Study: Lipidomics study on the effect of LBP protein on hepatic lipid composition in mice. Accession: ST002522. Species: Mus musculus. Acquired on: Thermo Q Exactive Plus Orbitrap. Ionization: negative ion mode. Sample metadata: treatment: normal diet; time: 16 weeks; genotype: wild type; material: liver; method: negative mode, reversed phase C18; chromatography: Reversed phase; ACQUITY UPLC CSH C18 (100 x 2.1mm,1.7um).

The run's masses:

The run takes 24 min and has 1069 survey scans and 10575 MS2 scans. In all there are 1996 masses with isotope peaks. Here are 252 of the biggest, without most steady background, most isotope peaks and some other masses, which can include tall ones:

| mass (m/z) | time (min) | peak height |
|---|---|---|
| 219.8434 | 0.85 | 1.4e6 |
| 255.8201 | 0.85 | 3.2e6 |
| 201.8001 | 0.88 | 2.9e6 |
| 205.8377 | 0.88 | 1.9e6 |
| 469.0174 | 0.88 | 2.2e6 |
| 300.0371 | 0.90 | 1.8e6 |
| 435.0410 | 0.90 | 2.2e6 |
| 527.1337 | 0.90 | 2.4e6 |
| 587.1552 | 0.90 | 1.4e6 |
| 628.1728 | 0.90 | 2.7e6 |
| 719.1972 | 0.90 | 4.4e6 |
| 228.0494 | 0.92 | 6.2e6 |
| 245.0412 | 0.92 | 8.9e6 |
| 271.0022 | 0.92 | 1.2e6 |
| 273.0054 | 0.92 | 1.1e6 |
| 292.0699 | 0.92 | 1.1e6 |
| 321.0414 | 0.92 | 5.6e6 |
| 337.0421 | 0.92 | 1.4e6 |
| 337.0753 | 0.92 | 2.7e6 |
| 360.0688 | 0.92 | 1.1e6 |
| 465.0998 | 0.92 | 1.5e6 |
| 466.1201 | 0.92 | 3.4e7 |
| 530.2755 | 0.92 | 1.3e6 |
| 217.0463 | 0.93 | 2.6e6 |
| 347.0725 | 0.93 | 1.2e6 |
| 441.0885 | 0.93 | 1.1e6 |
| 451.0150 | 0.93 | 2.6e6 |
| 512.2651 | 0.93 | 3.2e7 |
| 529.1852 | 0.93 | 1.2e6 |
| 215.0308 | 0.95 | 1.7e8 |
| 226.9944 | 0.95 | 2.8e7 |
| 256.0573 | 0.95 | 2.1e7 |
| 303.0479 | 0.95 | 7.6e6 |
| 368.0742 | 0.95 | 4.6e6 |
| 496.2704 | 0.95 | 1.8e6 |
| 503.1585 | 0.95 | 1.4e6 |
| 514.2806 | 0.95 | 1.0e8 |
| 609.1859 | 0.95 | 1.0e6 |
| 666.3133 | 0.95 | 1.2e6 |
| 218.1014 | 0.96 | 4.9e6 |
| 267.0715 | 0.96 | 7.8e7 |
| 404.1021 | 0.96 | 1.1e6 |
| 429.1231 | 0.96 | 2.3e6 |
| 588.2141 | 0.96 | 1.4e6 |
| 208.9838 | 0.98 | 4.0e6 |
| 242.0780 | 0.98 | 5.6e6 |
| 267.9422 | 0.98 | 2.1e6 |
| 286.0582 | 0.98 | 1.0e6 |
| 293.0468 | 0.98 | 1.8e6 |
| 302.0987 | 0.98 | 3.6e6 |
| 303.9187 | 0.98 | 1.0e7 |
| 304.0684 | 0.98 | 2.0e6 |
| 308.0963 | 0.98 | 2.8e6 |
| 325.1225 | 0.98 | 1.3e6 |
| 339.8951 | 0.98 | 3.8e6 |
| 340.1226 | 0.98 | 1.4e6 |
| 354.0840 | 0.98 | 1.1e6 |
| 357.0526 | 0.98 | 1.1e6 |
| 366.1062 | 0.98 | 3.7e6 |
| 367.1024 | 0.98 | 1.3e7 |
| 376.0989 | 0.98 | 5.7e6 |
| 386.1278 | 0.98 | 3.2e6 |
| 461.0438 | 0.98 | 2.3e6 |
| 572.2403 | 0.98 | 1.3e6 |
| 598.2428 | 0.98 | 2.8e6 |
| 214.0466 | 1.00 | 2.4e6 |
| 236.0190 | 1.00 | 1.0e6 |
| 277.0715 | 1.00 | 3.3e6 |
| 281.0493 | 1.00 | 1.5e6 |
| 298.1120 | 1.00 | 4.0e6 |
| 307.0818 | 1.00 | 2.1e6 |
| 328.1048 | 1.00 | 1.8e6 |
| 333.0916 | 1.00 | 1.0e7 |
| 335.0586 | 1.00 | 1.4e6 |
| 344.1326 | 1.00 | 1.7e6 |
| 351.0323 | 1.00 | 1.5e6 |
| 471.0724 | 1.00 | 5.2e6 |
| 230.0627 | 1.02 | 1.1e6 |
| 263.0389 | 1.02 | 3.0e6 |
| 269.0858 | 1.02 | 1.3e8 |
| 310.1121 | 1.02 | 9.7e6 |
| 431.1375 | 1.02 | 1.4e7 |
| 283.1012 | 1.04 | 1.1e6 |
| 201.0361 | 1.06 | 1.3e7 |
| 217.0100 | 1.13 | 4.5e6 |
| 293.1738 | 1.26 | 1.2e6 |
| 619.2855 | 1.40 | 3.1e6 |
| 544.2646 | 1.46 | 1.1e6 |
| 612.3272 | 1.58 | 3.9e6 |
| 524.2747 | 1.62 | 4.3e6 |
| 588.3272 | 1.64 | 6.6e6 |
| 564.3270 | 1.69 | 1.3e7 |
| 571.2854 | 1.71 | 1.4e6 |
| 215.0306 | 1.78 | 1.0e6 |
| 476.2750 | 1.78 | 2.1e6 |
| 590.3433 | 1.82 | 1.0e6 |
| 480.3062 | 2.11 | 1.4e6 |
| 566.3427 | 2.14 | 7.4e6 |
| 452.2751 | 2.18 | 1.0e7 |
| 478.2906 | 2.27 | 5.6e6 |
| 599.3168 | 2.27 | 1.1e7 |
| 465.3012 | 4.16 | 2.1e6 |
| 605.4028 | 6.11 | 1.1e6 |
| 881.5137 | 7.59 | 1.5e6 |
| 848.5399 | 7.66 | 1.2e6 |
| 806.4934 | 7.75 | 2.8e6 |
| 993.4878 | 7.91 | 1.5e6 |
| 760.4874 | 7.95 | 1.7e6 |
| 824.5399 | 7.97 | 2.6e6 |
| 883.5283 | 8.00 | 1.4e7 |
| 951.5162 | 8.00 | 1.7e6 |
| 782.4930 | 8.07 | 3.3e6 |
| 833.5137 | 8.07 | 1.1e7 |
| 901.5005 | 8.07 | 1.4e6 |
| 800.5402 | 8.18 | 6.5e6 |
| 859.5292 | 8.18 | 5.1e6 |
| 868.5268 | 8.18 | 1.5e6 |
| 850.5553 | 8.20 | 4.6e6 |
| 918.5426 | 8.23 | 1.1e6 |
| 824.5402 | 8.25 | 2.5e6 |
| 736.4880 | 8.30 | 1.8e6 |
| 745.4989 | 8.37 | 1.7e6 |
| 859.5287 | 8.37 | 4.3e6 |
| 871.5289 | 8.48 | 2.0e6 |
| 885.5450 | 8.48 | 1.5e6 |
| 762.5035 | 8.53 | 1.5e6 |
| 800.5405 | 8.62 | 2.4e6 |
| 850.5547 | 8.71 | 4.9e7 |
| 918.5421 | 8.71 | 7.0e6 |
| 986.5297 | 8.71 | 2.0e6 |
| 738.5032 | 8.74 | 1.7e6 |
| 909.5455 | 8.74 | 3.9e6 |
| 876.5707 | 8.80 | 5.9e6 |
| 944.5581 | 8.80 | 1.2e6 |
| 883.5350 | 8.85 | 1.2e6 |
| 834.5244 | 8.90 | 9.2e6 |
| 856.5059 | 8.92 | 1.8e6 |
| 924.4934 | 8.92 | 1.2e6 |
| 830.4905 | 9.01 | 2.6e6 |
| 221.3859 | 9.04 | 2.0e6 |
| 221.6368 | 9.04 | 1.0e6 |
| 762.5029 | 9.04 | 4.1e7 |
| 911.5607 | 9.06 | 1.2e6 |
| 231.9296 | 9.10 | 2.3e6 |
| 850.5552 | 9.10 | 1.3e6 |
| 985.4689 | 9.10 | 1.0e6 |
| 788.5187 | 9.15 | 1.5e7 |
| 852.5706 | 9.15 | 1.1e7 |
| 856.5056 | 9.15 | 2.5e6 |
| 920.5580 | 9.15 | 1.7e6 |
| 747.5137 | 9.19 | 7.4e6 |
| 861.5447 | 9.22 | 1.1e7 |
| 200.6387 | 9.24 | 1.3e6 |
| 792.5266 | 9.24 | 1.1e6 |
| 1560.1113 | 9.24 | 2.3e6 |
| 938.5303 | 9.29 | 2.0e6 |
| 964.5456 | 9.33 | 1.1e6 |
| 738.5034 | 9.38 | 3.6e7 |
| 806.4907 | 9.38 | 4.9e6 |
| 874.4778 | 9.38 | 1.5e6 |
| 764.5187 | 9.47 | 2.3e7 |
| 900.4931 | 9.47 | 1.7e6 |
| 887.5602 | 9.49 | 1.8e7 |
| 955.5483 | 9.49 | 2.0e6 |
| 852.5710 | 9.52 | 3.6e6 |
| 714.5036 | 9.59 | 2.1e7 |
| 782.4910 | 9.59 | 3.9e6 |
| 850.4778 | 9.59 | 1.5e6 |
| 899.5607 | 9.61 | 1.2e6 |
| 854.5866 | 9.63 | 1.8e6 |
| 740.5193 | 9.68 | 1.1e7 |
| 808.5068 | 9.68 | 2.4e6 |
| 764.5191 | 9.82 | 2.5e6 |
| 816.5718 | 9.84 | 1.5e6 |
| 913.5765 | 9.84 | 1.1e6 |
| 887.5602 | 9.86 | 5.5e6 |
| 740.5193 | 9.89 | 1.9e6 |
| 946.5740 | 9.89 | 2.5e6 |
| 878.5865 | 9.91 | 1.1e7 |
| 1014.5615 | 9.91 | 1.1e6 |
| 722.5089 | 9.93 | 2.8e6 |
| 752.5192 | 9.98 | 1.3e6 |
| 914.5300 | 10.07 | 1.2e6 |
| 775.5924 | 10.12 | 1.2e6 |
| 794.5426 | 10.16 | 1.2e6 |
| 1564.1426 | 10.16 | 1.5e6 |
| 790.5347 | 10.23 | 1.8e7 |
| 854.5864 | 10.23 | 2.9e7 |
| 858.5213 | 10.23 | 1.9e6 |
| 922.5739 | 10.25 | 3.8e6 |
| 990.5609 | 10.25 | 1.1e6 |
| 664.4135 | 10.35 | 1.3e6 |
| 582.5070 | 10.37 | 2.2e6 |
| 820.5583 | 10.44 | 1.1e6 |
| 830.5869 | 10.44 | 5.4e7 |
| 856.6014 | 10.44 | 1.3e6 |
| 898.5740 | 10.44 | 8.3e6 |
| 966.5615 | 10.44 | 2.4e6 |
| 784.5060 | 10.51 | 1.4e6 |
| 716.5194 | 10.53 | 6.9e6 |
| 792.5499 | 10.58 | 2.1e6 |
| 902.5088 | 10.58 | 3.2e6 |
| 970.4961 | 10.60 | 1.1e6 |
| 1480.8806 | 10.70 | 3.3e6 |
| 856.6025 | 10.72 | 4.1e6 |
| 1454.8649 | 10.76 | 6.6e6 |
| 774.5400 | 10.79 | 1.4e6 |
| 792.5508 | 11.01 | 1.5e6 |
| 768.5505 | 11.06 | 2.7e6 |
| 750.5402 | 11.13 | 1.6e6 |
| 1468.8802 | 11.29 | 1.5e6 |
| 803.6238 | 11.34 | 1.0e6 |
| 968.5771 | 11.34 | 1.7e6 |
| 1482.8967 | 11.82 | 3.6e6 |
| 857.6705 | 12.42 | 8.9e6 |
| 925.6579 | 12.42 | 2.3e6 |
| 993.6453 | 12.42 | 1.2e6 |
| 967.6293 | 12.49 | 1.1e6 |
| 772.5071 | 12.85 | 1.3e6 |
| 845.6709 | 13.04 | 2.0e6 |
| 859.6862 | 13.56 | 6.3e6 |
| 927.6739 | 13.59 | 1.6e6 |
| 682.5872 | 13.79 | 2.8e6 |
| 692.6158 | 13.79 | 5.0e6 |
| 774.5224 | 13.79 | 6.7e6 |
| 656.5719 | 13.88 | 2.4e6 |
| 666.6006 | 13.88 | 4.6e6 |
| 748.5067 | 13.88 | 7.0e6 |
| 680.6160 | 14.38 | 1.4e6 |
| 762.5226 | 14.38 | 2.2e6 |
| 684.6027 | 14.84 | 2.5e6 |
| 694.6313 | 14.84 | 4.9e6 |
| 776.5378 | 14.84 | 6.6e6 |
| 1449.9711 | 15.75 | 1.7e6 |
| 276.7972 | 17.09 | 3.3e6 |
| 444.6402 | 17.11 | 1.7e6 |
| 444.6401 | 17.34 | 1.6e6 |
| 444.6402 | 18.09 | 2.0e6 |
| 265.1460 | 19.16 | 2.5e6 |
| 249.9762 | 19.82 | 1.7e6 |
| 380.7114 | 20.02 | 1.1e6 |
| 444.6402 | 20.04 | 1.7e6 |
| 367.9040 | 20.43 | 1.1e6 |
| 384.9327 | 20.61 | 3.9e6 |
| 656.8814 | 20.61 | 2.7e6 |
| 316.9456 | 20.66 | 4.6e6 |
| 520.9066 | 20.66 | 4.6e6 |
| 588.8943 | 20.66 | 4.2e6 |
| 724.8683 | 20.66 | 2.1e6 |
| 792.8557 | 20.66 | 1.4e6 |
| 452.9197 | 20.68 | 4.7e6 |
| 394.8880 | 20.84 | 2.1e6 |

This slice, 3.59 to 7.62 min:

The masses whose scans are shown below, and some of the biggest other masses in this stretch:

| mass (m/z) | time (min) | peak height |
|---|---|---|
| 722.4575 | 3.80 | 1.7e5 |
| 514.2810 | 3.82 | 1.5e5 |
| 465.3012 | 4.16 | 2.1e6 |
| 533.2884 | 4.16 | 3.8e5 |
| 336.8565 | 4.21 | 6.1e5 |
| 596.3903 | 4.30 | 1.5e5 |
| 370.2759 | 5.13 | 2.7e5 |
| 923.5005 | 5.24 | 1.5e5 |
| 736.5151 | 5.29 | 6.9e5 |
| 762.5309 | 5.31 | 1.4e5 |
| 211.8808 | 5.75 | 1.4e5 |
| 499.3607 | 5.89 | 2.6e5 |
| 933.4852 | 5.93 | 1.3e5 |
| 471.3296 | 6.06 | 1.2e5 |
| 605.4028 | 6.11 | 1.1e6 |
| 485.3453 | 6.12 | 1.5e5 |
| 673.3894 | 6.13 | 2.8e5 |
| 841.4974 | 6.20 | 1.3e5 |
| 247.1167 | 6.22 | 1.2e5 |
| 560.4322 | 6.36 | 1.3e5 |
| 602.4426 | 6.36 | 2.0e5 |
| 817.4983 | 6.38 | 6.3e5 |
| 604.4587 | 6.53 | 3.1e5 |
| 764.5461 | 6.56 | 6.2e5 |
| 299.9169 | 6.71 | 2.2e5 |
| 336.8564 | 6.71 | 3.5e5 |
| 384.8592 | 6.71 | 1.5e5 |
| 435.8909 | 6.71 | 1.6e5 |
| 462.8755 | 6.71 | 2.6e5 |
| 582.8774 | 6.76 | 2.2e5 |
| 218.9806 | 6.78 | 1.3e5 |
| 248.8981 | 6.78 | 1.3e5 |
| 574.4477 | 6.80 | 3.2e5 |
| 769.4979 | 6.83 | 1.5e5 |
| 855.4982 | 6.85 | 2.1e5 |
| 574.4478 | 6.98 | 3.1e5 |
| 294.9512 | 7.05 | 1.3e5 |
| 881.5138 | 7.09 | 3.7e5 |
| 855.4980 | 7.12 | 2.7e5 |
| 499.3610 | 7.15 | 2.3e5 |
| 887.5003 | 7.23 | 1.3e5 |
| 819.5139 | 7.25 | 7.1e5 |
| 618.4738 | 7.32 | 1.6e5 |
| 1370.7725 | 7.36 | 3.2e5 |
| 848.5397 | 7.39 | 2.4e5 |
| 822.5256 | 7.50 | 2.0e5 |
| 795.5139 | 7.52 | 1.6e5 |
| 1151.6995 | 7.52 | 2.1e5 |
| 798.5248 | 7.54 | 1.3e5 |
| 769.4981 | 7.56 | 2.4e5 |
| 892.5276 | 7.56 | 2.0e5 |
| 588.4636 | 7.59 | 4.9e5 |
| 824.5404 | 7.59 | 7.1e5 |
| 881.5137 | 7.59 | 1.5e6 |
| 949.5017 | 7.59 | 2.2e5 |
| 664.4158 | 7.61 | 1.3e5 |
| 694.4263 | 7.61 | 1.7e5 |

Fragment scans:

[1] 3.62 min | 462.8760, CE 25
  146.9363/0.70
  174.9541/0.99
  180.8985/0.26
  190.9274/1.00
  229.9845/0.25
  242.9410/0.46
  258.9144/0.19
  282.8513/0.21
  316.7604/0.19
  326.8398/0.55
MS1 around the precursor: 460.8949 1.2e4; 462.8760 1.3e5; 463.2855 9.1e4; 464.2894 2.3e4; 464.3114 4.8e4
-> Likely inorganic or metal-containing ion. (p = 0.80)

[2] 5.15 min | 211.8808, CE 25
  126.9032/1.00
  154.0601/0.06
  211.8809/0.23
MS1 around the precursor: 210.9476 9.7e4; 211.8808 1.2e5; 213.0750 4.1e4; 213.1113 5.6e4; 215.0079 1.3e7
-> Likely inorganic or metal-containing ion. (p = 0.65)

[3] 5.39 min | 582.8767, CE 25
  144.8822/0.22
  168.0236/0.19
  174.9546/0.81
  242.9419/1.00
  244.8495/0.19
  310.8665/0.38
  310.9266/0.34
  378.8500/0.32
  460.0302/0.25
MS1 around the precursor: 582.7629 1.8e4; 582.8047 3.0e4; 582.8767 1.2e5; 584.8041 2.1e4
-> Likely inorganic or metal-containing ion. (p = 0.80)

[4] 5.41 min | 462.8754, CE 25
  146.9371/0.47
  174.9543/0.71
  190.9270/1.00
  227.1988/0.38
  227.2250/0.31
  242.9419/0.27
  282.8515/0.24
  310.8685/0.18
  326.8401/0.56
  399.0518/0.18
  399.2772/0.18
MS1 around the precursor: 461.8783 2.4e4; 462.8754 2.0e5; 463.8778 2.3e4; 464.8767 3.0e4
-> Likely inorganic or metal-containing ion. (p = 0.80)

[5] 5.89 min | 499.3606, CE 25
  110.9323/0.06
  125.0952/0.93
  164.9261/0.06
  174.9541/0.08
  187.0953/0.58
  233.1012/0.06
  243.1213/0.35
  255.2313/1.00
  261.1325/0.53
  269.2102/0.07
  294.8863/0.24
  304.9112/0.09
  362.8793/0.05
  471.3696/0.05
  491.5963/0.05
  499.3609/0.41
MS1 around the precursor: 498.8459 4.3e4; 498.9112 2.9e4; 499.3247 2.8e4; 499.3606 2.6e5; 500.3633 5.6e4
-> Ion formula C28H51O7-; adduct and structure open. (p = 1.00). Class: Glycerolipids.
Fragment ions: 125.0952 = C8H13O-; 187.0953 = C9H15O4-; 233.1012 = C10H17O6-; 243.1213 = C12H19O5-; 255.2313 = C16H31O2-; 261.1325 = C12H21O6-; 269.2102 = C16H29O3-; 499.3609 = precursor

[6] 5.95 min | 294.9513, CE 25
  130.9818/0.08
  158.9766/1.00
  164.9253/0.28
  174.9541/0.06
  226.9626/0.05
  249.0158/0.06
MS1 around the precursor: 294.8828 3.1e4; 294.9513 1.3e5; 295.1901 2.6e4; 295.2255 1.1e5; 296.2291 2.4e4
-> Likely inorganic or metal-containing ion. (p = 0.80) The spectrum may be mixed.

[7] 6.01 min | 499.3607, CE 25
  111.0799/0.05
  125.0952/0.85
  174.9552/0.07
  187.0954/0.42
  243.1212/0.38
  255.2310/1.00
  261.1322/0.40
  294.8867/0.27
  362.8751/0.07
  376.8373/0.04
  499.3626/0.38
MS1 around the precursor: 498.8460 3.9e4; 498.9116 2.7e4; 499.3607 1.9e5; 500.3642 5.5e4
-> Ion formula C28H51O7-; adduct and structure open. (p = 1.00).
Fragment ions: 111.0799 = C7H11O-; 125.0952 = C8H13O-; 187.0954 = C9H15O4-; 243.1212 = C12H19O5-; 255.2310 = C16H31O2-; 261.1322 = C12H21O6-; 499.3626 = precursor

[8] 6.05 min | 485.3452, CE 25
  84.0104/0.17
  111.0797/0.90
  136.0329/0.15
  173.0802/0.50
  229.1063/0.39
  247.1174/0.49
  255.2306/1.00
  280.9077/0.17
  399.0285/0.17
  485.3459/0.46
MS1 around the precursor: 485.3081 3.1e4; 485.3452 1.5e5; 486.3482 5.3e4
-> Ion formula C27H49O7-; adduct and structure open. (p = 0.99).
Fragment ions: 111.0797 = C7H11O-; 173.0802 = C8H13O4-; 229.1063 = C11H17O5-; 247.1174 = C11H19O6-; 255.2306 = C16H31O2-; 485.3459 = precursor

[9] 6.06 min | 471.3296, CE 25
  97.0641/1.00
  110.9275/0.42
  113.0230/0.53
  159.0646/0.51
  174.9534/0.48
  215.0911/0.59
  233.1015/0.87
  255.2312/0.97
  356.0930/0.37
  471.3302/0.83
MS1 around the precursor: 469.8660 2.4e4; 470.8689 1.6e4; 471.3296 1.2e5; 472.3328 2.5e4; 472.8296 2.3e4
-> Ion formula C26H47O7-; adduct and structure open. (p = 0.99). Class: Glycerolipids.
Fragment ions: 113.0230 = C5H5O3-; 159.0646 = C7H11O4-; 215.0911 = C10H15O5-; 233.1015 = C10H17O6-; 255.2312 = C16H31O2-; 471.3302 = precursor

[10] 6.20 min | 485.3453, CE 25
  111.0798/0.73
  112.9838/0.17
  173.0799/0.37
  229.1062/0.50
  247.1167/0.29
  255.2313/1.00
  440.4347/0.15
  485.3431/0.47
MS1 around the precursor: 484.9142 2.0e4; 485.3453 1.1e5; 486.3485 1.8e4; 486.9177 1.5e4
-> Ion formula C27H49O7-; adduct and structure open. (p = 0.99). Class: Glycerolipids.
Fragment ions: 111.0798 = C7H11O-; 173.0799 = C8H13O4-; 229.1062 = C11H17O5-; 247.1167 = C11H19O6-; 255.2313 = C16H31O2-; 485.3431 = precursor

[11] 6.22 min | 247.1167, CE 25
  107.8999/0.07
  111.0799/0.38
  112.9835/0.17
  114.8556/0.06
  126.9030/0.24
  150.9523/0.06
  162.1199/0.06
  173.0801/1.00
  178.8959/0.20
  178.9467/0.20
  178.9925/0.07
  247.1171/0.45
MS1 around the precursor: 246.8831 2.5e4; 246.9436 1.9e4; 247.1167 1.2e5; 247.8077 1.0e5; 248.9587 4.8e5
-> Ion formula probably C11H19O6-. Another ion of the same compound would help confirm this. (p = 0.84).
Fragment ions: 111.0799 = C7H11O-; 173.0801 = C8H13O4- (loss of C3H6O2); 247.1171 = precursor

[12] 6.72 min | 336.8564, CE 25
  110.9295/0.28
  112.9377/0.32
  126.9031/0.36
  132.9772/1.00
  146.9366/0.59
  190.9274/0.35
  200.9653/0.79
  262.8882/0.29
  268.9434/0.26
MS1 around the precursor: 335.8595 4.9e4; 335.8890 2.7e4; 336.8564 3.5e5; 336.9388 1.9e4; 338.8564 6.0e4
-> Likely inorganic or metal-containing ion. (p = 0.80)

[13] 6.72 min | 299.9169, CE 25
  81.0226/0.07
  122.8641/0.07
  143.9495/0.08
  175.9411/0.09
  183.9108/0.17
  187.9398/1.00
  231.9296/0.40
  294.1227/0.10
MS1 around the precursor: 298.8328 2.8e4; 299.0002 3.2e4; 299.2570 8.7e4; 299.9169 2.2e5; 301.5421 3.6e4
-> Likely inorganic or metal-containing ion. (p = 0.80)

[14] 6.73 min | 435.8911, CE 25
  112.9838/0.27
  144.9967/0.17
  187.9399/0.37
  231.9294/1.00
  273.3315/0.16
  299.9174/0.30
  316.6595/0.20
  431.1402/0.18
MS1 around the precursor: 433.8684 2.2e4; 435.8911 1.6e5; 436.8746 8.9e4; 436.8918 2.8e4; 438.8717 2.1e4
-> Likely inorganic or metal-containing ion. (p = 0.80)

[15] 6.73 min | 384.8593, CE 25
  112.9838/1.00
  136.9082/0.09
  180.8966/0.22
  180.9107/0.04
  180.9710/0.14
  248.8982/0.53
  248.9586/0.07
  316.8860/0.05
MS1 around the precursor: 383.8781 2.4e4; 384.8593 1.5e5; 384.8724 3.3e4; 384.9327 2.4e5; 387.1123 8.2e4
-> Likely inorganic or metal-containing ion. (p = 0.80) The spectrum may be mixed.

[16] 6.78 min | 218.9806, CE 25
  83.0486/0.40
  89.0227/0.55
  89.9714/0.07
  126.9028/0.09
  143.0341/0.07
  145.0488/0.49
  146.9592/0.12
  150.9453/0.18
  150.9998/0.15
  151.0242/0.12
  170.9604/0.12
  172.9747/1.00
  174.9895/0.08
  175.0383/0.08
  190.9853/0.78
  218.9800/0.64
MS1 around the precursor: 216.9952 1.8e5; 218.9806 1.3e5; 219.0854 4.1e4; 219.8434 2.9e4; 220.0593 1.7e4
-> Likely inorganic or metal-containing ion. (p = 0.80)

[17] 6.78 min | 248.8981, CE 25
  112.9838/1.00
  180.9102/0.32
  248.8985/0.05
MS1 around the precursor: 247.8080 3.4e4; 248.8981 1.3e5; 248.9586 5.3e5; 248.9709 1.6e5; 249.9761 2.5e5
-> Likely inorganic or metal-containing ion. (p = 0.80) The spectrum may be mixed.

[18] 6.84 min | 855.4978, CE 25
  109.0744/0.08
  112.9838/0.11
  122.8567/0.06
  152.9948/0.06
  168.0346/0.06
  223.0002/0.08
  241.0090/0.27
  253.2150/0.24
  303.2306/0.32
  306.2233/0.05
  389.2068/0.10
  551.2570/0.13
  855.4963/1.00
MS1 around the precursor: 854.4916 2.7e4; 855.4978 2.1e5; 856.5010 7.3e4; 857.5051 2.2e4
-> [M-H]- of PI 16:1_20:4, C45H77O13P (rule-based lipid annotation). Double-bond positions are not determined.
Fragment ions: 152.9948 = C3H6O5P-; 223.0002 = C6H8O7P-; 241.0090 = C6H10O8P-; 253.2150 = C16H29O2-; 303.2306 = C20H31O2-; 389.2068 = C19H34O6P-; 551.2570 = C25H44O11P-; 855.4963 = precursor

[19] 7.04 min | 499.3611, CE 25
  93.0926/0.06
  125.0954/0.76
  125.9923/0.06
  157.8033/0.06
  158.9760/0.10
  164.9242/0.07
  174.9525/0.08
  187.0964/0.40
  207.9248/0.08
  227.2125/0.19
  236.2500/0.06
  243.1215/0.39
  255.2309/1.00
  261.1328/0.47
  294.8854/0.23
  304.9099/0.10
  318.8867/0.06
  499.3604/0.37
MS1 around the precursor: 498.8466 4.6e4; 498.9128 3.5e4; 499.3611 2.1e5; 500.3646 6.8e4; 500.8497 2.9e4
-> Ion formula C28H51O7-; adduct and structure open. (p = 1.00). Class: Glycerolipids.
Fragment ions: 125.0954 = C8H13O-; 187.0964 = C9H15O4-; 243.1215 = C12H19O5-; 255.2309 = C16H31O2-; 261.1328 = C12H21O6-; 499.3604 = precursor

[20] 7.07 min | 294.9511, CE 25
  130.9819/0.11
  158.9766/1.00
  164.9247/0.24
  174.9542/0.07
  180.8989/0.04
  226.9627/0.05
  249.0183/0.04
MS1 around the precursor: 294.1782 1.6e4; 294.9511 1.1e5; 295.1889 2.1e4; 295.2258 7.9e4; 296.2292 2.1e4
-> Likely inorganic or metal-containing ion. (p = 0.80)

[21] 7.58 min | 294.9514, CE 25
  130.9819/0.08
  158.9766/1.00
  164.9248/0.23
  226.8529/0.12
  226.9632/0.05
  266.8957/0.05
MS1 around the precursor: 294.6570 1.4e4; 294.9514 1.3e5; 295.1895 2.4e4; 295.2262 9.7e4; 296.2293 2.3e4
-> Likely inorganic or metal-containing ion. (p = 0.80) The spectrum may be mixed.

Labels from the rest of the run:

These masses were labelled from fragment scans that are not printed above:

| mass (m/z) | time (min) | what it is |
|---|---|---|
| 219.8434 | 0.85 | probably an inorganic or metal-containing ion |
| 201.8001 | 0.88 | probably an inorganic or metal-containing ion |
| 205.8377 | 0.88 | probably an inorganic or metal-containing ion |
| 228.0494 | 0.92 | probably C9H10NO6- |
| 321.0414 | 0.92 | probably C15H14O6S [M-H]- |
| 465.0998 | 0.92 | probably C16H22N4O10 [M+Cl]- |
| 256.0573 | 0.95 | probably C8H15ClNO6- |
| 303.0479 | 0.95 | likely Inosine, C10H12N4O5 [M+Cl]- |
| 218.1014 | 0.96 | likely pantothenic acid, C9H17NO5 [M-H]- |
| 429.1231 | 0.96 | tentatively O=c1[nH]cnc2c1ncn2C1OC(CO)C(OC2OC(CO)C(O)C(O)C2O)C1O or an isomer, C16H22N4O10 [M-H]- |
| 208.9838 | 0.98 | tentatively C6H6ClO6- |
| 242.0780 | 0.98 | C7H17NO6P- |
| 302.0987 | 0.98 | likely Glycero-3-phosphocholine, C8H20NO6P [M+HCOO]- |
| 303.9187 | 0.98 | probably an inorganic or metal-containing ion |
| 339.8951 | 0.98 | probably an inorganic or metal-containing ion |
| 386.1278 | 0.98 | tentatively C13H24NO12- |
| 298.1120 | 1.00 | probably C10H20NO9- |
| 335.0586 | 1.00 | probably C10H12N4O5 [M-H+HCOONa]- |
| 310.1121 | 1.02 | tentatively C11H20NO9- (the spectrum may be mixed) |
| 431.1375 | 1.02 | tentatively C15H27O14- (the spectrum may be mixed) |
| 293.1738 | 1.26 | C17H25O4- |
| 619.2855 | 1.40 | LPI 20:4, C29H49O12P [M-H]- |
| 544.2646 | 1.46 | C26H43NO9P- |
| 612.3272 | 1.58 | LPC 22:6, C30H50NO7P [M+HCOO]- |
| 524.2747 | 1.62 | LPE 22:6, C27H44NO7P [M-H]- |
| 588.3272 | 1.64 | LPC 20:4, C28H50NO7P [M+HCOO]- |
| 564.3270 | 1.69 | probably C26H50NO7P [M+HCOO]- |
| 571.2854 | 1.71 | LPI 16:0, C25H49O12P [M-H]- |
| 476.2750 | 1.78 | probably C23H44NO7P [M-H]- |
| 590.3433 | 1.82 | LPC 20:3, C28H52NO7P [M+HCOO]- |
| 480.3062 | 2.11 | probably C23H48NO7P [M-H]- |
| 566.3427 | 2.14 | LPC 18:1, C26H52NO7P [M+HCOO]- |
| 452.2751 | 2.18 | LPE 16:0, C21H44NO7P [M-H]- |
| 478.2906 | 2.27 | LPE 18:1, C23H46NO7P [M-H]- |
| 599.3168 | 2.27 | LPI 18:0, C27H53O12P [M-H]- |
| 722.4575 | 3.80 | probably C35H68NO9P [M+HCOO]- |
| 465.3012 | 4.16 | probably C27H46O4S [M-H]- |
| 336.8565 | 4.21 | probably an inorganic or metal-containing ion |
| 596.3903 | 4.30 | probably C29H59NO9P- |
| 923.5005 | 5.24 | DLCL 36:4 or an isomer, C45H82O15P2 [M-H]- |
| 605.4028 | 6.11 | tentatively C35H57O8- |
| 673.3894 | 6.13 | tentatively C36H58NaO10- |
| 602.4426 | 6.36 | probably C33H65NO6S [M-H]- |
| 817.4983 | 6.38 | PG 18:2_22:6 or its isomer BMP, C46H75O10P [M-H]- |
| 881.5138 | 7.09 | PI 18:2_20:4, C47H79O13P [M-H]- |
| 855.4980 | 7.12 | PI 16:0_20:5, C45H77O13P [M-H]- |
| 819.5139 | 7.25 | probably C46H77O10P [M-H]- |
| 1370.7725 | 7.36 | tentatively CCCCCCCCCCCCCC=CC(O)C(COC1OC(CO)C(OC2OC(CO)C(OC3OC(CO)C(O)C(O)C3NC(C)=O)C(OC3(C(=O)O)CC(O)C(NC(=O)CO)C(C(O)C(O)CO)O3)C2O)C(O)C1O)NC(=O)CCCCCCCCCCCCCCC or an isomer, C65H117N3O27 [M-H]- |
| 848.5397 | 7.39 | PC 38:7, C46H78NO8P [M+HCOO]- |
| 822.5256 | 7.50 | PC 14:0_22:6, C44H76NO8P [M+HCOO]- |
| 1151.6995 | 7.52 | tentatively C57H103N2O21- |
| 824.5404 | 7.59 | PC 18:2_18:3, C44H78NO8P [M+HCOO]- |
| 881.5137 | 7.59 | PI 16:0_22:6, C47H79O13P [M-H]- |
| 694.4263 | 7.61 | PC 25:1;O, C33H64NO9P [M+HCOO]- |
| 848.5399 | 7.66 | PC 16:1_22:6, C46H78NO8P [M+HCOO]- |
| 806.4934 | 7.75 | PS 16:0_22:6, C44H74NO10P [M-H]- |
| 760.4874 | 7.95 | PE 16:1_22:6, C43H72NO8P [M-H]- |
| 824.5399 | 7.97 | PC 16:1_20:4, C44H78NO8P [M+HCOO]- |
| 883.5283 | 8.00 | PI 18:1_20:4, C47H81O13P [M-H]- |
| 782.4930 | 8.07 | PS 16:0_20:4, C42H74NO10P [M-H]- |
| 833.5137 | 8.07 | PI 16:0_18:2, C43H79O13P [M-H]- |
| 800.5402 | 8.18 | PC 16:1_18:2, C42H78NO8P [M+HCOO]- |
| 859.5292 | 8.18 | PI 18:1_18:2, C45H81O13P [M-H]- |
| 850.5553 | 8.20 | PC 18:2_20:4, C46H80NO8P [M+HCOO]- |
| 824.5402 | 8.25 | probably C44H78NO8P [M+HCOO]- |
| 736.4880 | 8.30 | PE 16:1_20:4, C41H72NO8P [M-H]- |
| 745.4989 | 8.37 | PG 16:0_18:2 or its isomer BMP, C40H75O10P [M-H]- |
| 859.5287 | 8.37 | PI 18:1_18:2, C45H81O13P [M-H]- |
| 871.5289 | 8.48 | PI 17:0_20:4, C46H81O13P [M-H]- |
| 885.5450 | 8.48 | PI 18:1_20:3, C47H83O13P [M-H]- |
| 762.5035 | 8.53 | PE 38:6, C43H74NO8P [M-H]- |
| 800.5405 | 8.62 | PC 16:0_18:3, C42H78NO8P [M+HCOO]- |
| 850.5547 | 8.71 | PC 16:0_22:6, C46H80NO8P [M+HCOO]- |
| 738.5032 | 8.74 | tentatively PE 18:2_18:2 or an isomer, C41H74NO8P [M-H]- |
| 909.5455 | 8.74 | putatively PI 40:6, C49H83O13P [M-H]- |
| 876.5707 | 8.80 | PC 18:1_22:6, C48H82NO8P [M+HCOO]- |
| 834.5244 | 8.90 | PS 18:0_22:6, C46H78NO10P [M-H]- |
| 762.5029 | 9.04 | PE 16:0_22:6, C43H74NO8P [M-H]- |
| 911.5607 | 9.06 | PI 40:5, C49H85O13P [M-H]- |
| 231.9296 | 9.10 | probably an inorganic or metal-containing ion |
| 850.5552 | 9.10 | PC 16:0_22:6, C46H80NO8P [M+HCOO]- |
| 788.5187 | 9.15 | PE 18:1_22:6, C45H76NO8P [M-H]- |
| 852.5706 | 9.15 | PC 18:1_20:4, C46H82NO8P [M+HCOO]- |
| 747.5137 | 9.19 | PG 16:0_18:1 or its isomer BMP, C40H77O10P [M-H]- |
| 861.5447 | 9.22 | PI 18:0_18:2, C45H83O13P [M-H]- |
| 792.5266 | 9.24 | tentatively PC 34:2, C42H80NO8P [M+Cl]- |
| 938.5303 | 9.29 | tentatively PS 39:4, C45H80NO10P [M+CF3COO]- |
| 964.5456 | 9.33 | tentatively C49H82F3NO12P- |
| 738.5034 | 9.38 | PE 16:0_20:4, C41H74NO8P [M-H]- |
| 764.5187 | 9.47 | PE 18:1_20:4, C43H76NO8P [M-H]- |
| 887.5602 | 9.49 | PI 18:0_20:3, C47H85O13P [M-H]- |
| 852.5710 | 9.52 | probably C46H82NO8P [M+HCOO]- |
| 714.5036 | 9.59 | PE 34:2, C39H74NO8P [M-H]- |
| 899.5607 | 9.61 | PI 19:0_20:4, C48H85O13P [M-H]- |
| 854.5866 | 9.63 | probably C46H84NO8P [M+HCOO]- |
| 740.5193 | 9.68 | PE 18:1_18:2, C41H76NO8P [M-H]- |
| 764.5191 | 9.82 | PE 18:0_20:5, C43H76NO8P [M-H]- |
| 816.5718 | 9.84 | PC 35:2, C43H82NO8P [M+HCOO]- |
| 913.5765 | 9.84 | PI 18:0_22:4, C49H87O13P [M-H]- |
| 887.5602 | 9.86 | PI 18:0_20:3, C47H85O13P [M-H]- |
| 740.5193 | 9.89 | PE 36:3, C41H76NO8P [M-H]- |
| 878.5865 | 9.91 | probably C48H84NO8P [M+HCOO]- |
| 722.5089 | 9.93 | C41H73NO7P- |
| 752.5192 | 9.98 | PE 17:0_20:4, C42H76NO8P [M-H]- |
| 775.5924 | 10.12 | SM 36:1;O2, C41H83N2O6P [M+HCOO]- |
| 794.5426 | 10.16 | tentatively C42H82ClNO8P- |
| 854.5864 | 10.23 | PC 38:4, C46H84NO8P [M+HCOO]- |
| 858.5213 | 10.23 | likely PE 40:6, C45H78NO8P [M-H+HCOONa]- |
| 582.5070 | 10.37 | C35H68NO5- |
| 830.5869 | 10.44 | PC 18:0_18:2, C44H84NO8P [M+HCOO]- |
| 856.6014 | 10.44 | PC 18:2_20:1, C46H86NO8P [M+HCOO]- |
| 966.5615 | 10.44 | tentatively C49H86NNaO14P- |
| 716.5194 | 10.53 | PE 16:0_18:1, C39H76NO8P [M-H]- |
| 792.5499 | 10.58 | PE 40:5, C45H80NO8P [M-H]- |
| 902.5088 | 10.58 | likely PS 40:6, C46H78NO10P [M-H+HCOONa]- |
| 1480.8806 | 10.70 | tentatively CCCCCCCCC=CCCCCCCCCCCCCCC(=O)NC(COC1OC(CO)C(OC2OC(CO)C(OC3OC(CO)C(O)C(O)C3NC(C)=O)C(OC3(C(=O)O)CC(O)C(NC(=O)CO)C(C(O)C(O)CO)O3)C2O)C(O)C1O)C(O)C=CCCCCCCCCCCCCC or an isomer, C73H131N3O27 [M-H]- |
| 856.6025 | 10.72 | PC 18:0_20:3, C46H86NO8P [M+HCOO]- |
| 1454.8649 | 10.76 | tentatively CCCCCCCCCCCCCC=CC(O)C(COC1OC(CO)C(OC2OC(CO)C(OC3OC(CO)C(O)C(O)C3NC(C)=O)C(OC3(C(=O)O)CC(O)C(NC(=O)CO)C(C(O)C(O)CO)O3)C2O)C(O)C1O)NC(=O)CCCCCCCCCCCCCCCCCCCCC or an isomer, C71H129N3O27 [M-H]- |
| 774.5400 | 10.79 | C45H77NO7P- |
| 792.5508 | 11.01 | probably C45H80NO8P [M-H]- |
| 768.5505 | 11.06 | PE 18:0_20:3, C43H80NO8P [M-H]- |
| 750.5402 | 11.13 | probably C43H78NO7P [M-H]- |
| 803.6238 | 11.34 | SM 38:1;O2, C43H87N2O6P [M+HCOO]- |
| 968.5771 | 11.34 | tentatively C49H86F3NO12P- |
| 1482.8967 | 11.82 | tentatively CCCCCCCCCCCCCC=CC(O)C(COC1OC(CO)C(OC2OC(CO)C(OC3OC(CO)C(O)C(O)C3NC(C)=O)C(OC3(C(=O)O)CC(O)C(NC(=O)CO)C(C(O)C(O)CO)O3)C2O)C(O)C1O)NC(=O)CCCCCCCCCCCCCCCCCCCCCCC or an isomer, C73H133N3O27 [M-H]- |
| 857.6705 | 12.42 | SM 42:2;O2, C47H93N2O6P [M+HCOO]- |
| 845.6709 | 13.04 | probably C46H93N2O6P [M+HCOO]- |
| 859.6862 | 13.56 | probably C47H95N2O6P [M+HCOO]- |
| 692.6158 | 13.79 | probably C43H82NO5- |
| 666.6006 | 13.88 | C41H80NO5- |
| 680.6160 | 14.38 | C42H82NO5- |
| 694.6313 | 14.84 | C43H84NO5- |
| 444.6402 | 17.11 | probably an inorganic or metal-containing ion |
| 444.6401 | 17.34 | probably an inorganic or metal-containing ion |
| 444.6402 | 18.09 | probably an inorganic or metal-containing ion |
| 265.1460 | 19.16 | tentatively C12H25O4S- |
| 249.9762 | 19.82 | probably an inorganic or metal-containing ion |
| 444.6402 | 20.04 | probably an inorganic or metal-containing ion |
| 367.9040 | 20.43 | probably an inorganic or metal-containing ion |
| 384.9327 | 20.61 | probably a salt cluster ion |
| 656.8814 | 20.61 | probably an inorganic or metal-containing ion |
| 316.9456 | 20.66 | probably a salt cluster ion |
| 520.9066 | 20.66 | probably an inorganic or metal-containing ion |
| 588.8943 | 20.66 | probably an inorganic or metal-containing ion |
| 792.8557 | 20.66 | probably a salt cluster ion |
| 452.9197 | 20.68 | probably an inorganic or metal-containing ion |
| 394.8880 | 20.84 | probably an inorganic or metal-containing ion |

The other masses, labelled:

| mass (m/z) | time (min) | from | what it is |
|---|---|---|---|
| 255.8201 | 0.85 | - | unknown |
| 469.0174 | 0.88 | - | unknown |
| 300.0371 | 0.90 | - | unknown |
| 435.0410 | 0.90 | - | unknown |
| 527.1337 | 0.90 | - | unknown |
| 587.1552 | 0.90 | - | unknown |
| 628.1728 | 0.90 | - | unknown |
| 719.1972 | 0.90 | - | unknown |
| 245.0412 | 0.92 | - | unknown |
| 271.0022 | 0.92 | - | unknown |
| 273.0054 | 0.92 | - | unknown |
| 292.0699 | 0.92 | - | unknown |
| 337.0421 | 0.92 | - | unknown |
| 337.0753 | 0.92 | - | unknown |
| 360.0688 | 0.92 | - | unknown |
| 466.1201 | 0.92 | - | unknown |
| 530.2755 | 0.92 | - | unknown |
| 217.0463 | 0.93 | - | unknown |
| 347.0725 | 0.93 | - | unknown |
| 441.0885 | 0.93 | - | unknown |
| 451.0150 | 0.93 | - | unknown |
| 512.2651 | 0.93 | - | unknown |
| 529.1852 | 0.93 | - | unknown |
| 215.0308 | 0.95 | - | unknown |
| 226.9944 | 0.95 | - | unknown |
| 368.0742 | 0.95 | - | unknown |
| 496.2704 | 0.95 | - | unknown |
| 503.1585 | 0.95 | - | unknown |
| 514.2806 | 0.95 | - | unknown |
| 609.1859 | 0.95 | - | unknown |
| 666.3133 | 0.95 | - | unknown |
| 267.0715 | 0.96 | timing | probably [M-H]- of the molecule that gives 303.0479 (likely Inosine) |
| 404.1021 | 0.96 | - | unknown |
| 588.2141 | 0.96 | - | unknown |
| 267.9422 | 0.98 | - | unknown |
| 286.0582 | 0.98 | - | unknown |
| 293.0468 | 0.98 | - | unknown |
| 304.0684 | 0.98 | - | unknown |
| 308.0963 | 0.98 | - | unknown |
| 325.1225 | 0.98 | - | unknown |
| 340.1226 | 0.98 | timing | probably [M-H]- of the molecule that gives 386.1278 (tentatively C12H23NO10) |
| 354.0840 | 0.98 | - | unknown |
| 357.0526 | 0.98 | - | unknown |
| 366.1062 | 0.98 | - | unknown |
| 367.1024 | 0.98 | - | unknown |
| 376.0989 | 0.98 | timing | probably [M+Cl]- of the molecule that gives 386.1278 (tentatively C12H23NO10) |
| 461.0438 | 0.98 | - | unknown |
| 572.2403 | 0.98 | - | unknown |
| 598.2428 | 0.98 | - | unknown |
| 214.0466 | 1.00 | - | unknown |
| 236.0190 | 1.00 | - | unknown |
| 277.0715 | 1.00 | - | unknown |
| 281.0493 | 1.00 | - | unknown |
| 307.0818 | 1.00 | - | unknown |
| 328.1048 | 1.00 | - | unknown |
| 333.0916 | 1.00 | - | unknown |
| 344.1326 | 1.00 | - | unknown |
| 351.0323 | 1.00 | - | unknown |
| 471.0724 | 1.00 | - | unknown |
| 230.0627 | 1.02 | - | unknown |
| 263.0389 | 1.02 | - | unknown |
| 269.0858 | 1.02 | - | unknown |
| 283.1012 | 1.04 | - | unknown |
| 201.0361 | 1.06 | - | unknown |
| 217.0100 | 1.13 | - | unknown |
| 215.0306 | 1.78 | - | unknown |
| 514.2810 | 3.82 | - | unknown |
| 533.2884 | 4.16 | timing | probably [M-H+HCOONa]- of the molecule that gives 465.3012 (C27H46O4S) |
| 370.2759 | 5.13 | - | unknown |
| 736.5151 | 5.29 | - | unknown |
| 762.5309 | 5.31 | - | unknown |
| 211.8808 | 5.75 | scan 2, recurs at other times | probably an inorganic or metal-containing ion (perhaps background, or a peak's tail) |
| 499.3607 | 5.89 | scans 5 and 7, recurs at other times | C28H51O7- (perhaps background, or a peak's tail) |
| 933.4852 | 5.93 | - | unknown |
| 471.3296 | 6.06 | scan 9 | C26H47O7- |
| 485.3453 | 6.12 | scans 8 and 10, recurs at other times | C27H49O7- (perhaps background, or a peak's tail) |
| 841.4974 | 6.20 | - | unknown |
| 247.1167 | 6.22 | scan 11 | tentatively C11H19O6- |
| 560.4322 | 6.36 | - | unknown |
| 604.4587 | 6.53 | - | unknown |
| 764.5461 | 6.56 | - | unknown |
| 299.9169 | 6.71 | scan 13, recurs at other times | probably an inorganic or metal-containing ion (perhaps background, or a peak's tail) |
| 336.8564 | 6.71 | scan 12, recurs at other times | probably an inorganic or metal-containing ion (perhaps background, or a peak's tail) |
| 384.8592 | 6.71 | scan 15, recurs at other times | probably an inorganic or metal-containing ion (perhaps background, or a peak's tail) |
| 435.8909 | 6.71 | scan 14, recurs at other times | probably an inorganic or metal-containing ion (perhaps background, or a peak's tail) |
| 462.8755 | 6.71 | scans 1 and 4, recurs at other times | probably an inorganic or metal-containing ion (perhaps background, or a peak's tail) |
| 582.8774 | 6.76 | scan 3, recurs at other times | probably an inorganic or metal-containing ion (perhaps background, or a peak's tail) |
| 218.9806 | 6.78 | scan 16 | probably an inorganic or metal-containing ion |
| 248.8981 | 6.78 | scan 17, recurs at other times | probably an inorganic or metal-containing ion (perhaps background, or a peak's tail) |
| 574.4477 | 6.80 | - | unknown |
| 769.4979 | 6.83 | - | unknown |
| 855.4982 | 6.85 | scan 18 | PI 16:1_20:4, C45H77O13P [M-H]- |
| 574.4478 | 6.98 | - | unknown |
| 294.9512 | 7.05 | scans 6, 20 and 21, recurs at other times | probably an inorganic or metal-containing ion (perhaps background, or a peak's tail) |
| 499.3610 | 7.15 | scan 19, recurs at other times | C28H51O7- (perhaps background, or a peak's tail) |
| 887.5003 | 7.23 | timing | probably [M-H+HCOONa]- of the molecule that gives 819.5139 (C46H77O10P) |
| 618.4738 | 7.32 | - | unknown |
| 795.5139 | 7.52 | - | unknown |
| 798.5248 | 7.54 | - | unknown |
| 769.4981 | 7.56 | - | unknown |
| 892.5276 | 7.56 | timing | probably [M+HCOO+HCOONa]- of the molecule that gives 824.5404 (PC 18:2_18:3) |
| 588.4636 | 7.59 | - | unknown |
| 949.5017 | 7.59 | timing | probably [M-H+HCOONa]- of the molecule that gives 881.5137 (PI 16:0_22:6) |
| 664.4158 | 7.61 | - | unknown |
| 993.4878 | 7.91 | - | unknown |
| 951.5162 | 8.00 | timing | probably [M-H+HCOONa]- of the molecule that gives 883.5283 (PI 18:1_20:4) |
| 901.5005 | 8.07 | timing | probably [M-H+HCOONa]- of the molecule that gives 833.5137 (PI 16:0_18:2) |
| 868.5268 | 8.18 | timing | probably [M+HCOO+HCOONa]- of the molecule that gives 800.5402 (PC 16:1_18:2) |
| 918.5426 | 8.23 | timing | probably [M+HCOO+HCOONa]- of the molecule that gives 850.5553 (PC 18:2_20:4) |
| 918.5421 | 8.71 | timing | probably [M+HCOO+HCOONa]- of the molecule that gives 850.5547 (PC 16:0_22:6) |
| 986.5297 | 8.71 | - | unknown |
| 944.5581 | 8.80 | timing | probably [M+HCOO+HCOONa]- of the molecule that gives 876.5707 (PC 18:1_22:6) |
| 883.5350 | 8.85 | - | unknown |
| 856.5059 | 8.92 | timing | probably [M+Na-2H]- of the molecule that gives 834.5244 (PS 18:0_22:6) |
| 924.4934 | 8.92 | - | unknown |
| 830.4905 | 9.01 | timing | probably [M-H+HCOONa]- of the molecule that gives 762.5029 (PE 16:0_22:6) |
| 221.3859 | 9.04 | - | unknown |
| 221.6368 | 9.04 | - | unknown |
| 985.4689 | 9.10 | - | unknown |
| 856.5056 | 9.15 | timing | probably [M-H+HCOONa]- of the molecule that gives 788.5187 (PE 18:1_22:6) |
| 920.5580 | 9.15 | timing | probably [M+HCOO+HCOONa]- of the molecule that gives 852.5706 (PC 18:1_20:4) |
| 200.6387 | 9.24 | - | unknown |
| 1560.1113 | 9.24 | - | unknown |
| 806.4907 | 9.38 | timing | probably [M-H+HCOONa]- of the molecule that gives 738.5034 (PE 16:0_20:4) |
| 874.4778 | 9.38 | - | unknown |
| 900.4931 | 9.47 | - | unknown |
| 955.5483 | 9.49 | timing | probably [M-H+HCOONa]- of the molecule that gives 887.5602 (PI 18:0_20:3) |
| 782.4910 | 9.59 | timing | probably [M-H+HCOONa]- of the molecule that gives 714.5036 (PE 34:2) |
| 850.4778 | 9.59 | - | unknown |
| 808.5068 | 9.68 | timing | probably [M-H+HCOONa]- of the molecule that gives 740.5193 (PE 18:1_18:2) |
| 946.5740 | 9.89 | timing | probably [M+HCOO+HCOONa]- of the molecule that gives 878.5865 (C48H84NO8P) |
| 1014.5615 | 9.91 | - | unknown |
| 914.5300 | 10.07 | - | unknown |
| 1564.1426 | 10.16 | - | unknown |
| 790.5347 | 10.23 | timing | probably [M-H]- of the molecule that gives 858.5213 (likely PE 40:6) |
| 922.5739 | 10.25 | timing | probably [M+HCOO+HCOONa]- of the molecule that gives 854.5864 (PC 38:4) |
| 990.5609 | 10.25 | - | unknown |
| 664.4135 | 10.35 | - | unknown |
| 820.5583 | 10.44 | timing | probably [M+Cl]- of the molecule that gives 830.5869 (PC 18:0_18:2) |
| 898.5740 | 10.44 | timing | probably [M+HCOO+HCOONa]- of the molecule that gives 830.5869 (PC 18:0_18:2) |
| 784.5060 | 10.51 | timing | probably [M-H+HCOONa]- of the molecule that gives 716.5194 (PE 16:0_18:1) |
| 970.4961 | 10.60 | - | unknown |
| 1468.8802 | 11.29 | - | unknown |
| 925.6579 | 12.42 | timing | probably [M+HCOO+HCOONa]- of the molecule that gives 857.6705 (SM 42:2;O2) |
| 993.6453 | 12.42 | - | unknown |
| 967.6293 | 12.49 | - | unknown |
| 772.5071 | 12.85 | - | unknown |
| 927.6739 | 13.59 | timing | probably [M+HCOO+HCOONa]- of the molecule that gives 859.6862 (C47H95N2O6P) |
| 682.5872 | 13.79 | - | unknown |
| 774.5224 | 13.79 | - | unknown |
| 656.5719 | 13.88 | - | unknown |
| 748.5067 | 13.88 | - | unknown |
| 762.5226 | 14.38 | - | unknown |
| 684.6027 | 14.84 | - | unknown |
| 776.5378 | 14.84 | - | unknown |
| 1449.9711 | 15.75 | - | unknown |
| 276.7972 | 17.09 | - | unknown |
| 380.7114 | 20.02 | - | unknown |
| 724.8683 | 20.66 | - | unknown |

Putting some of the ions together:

- At 0.95 min, 2 masses probably come from one molecule, likely Inosine (C10H12N4O5): 303.0479 [M+Cl]- and 267.0715 [M-H]-.
- At 0.98 min, 3 masses probably come from one molecule, C12H23NO10: 386.1278 [M+HCOO]-, 340.1226 [M-H]- and 376.0989 [M+Cl]-.
- At 4.16 min, 2 masses probably come from one molecule, C27H46O4S: 465.3012 [M-H]- and 533.2884 [M-H+HCOONa]-.
- At 7.25 min, 2 masses probably come from one molecule, C46H77O10P: 819.5139 [M-H]- and 887.5003 [M-H+HCOONa]-.
- At 7.59 min, 2 masses probably come from one molecule, PI 16:0_22:6 (C47H79O13P): 881.5137 [M-H]- and 949.5017 [M-H+HCOONa]-.
- At 7.59 min, 2 masses probably come from one molecule, PC 18:2_18:3 (C44H78NO8P): 824.5404 [M+HCOO]- and 892.5276 [M+HCOO+HCOONa]-.
- At 8.00 min, 2 masses probably come from one molecule, PI 18:1_20:4 (C47H81O13P): 883.5283 [M-H]- and 951.5162 [M-H+HCOONa]-.
- At 8.07 min, 2 masses probably come from one molecule, PI 16:0_18:2 (C43H79O13P): 833.5137 [M-H]- and 901.5005 [M-H+HCOONa]-.
- At 8.18 min, 2 masses probably come from one molecule, PC 16:1_18:2 (C42H78NO8P): 800.5402 [M+HCOO]- and 868.5268 [M+HCOO+HCOONa]-.
- At 8.20 min, 2 masses probably come from one molecule, PC 18:2_20:4 (C46H80NO8P): 850.5553 [M+HCOO]- and 918.5426 [M+HCOO+HCOONa]-.
- At 8.71 min, 2 masses probably come from one molecule, PC 16:0_22:6 (C46H80NO8P): 850.5547 [M+HCOO]- and 918.5421 [M+HCOO+HCOONa]-.
- At 8.80 min, 2 masses probably come from one molecule, PC 18:1_22:6 (C48H82NO8P): 876.5707 [M+HCOO]- and 944.5581 [M+HCOO+HCOONa]-.
- At 8.90 min, 2 masses probably come from one molecule, PS 18:0_22:6 (C46H78NO10P): 834.5244 [M-H]- and 856.5059 [M+Na-2H]-.
- At 9.04 min, 2 masses probably come from one molecule, PE 16:0_22:6 (C43H74NO8P): 762.5029 [M-H]- and 830.4905 [M-H+HCOONa]-.
- At 9.15 min, 2 masses probably come from one molecule, PE 18:1_22:6 (C45H76NO8P): 788.5187 [M-H]- and 856.5056 [M-H+HCOONa]-.
- At 9.15 min, 2 masses probably come from one molecule, PC 18:1_20:4 (C46H82NO8P): 852.5706 [M+HCOO]- and 920.5580 [M+HCOO+HCOONa]-.
- At 9.38 min, 2 masses probably come from one molecule, PE 16:0_20:4 (C41H74NO8P): 738.5034 [M-H]- and 806.4907 [M-H+HCOONa]-.
- At 9.49 min, 2 masses probably come from one molecule, PI 18:0_20:3 (C47H85O13P): 887.5602 [M-H]- and 955.5483 [M-H+HCOONa]-.
- At 9.59 min, 2 masses probably come from one molecule, PE 34:2 (C39H74NO8P): 714.5036 [M-H]- and 782.4910 [M-H+HCOONa]-.
- At 9.68 min, 2 masses probably come from one molecule, PE 18:1_18:2 (C41H76NO8P): 740.5193 [M-H]- and 808.5068 [M-H+HCOONa]-.
- At 9.91 min, 2 masses probably come from one molecule, C48H84NO8P: 878.5865 [M+HCOO]- and 946.5740 [M+HCOO+HCOONa]-.
- At 10.23 min, 2 masses probably come from one molecule, PC 38:4 (C46H84NO8P): 854.5864 [M+HCOO]- and 922.5739 [M+HCOO+HCOONa]-.
- At 10.23 min, 2 masses probably come from one molecule, likely PE 40:6 (C45H78NO8P): 858.5213 [M-H+HCOONa]- and 790.5347 [M-H]-.
- At 10.44 min, 3 masses probably come from one molecule, PC 18:0_18:2 (C44H84NO8P): 830.5869 [M+HCOO]-, 820.5583 [M+Cl]- and 898.5740 [M+HCOO+HCOONa]-.
- At 10.53 min, 2 masses probably come from one molecule, PE 16:0_18:1 (C39H76NO8P): 716.5194 [M-H]- and 784.5060 [M-H+HCOONa]-.
- At 12.42 min, 2 masses probably come from one molecule, SM 42:2;O2 (C47H93N2O6P): 857.6705 [M+HCOO]- and 925.6579 [M+HCOO+HCOONa]-.
- At 13.56 min, 2 masses probably come from one molecule, C47H95N2O6P: 859.6862 [M+HCOO]- and 927.6739 [M+HCOO+HCOONa]-.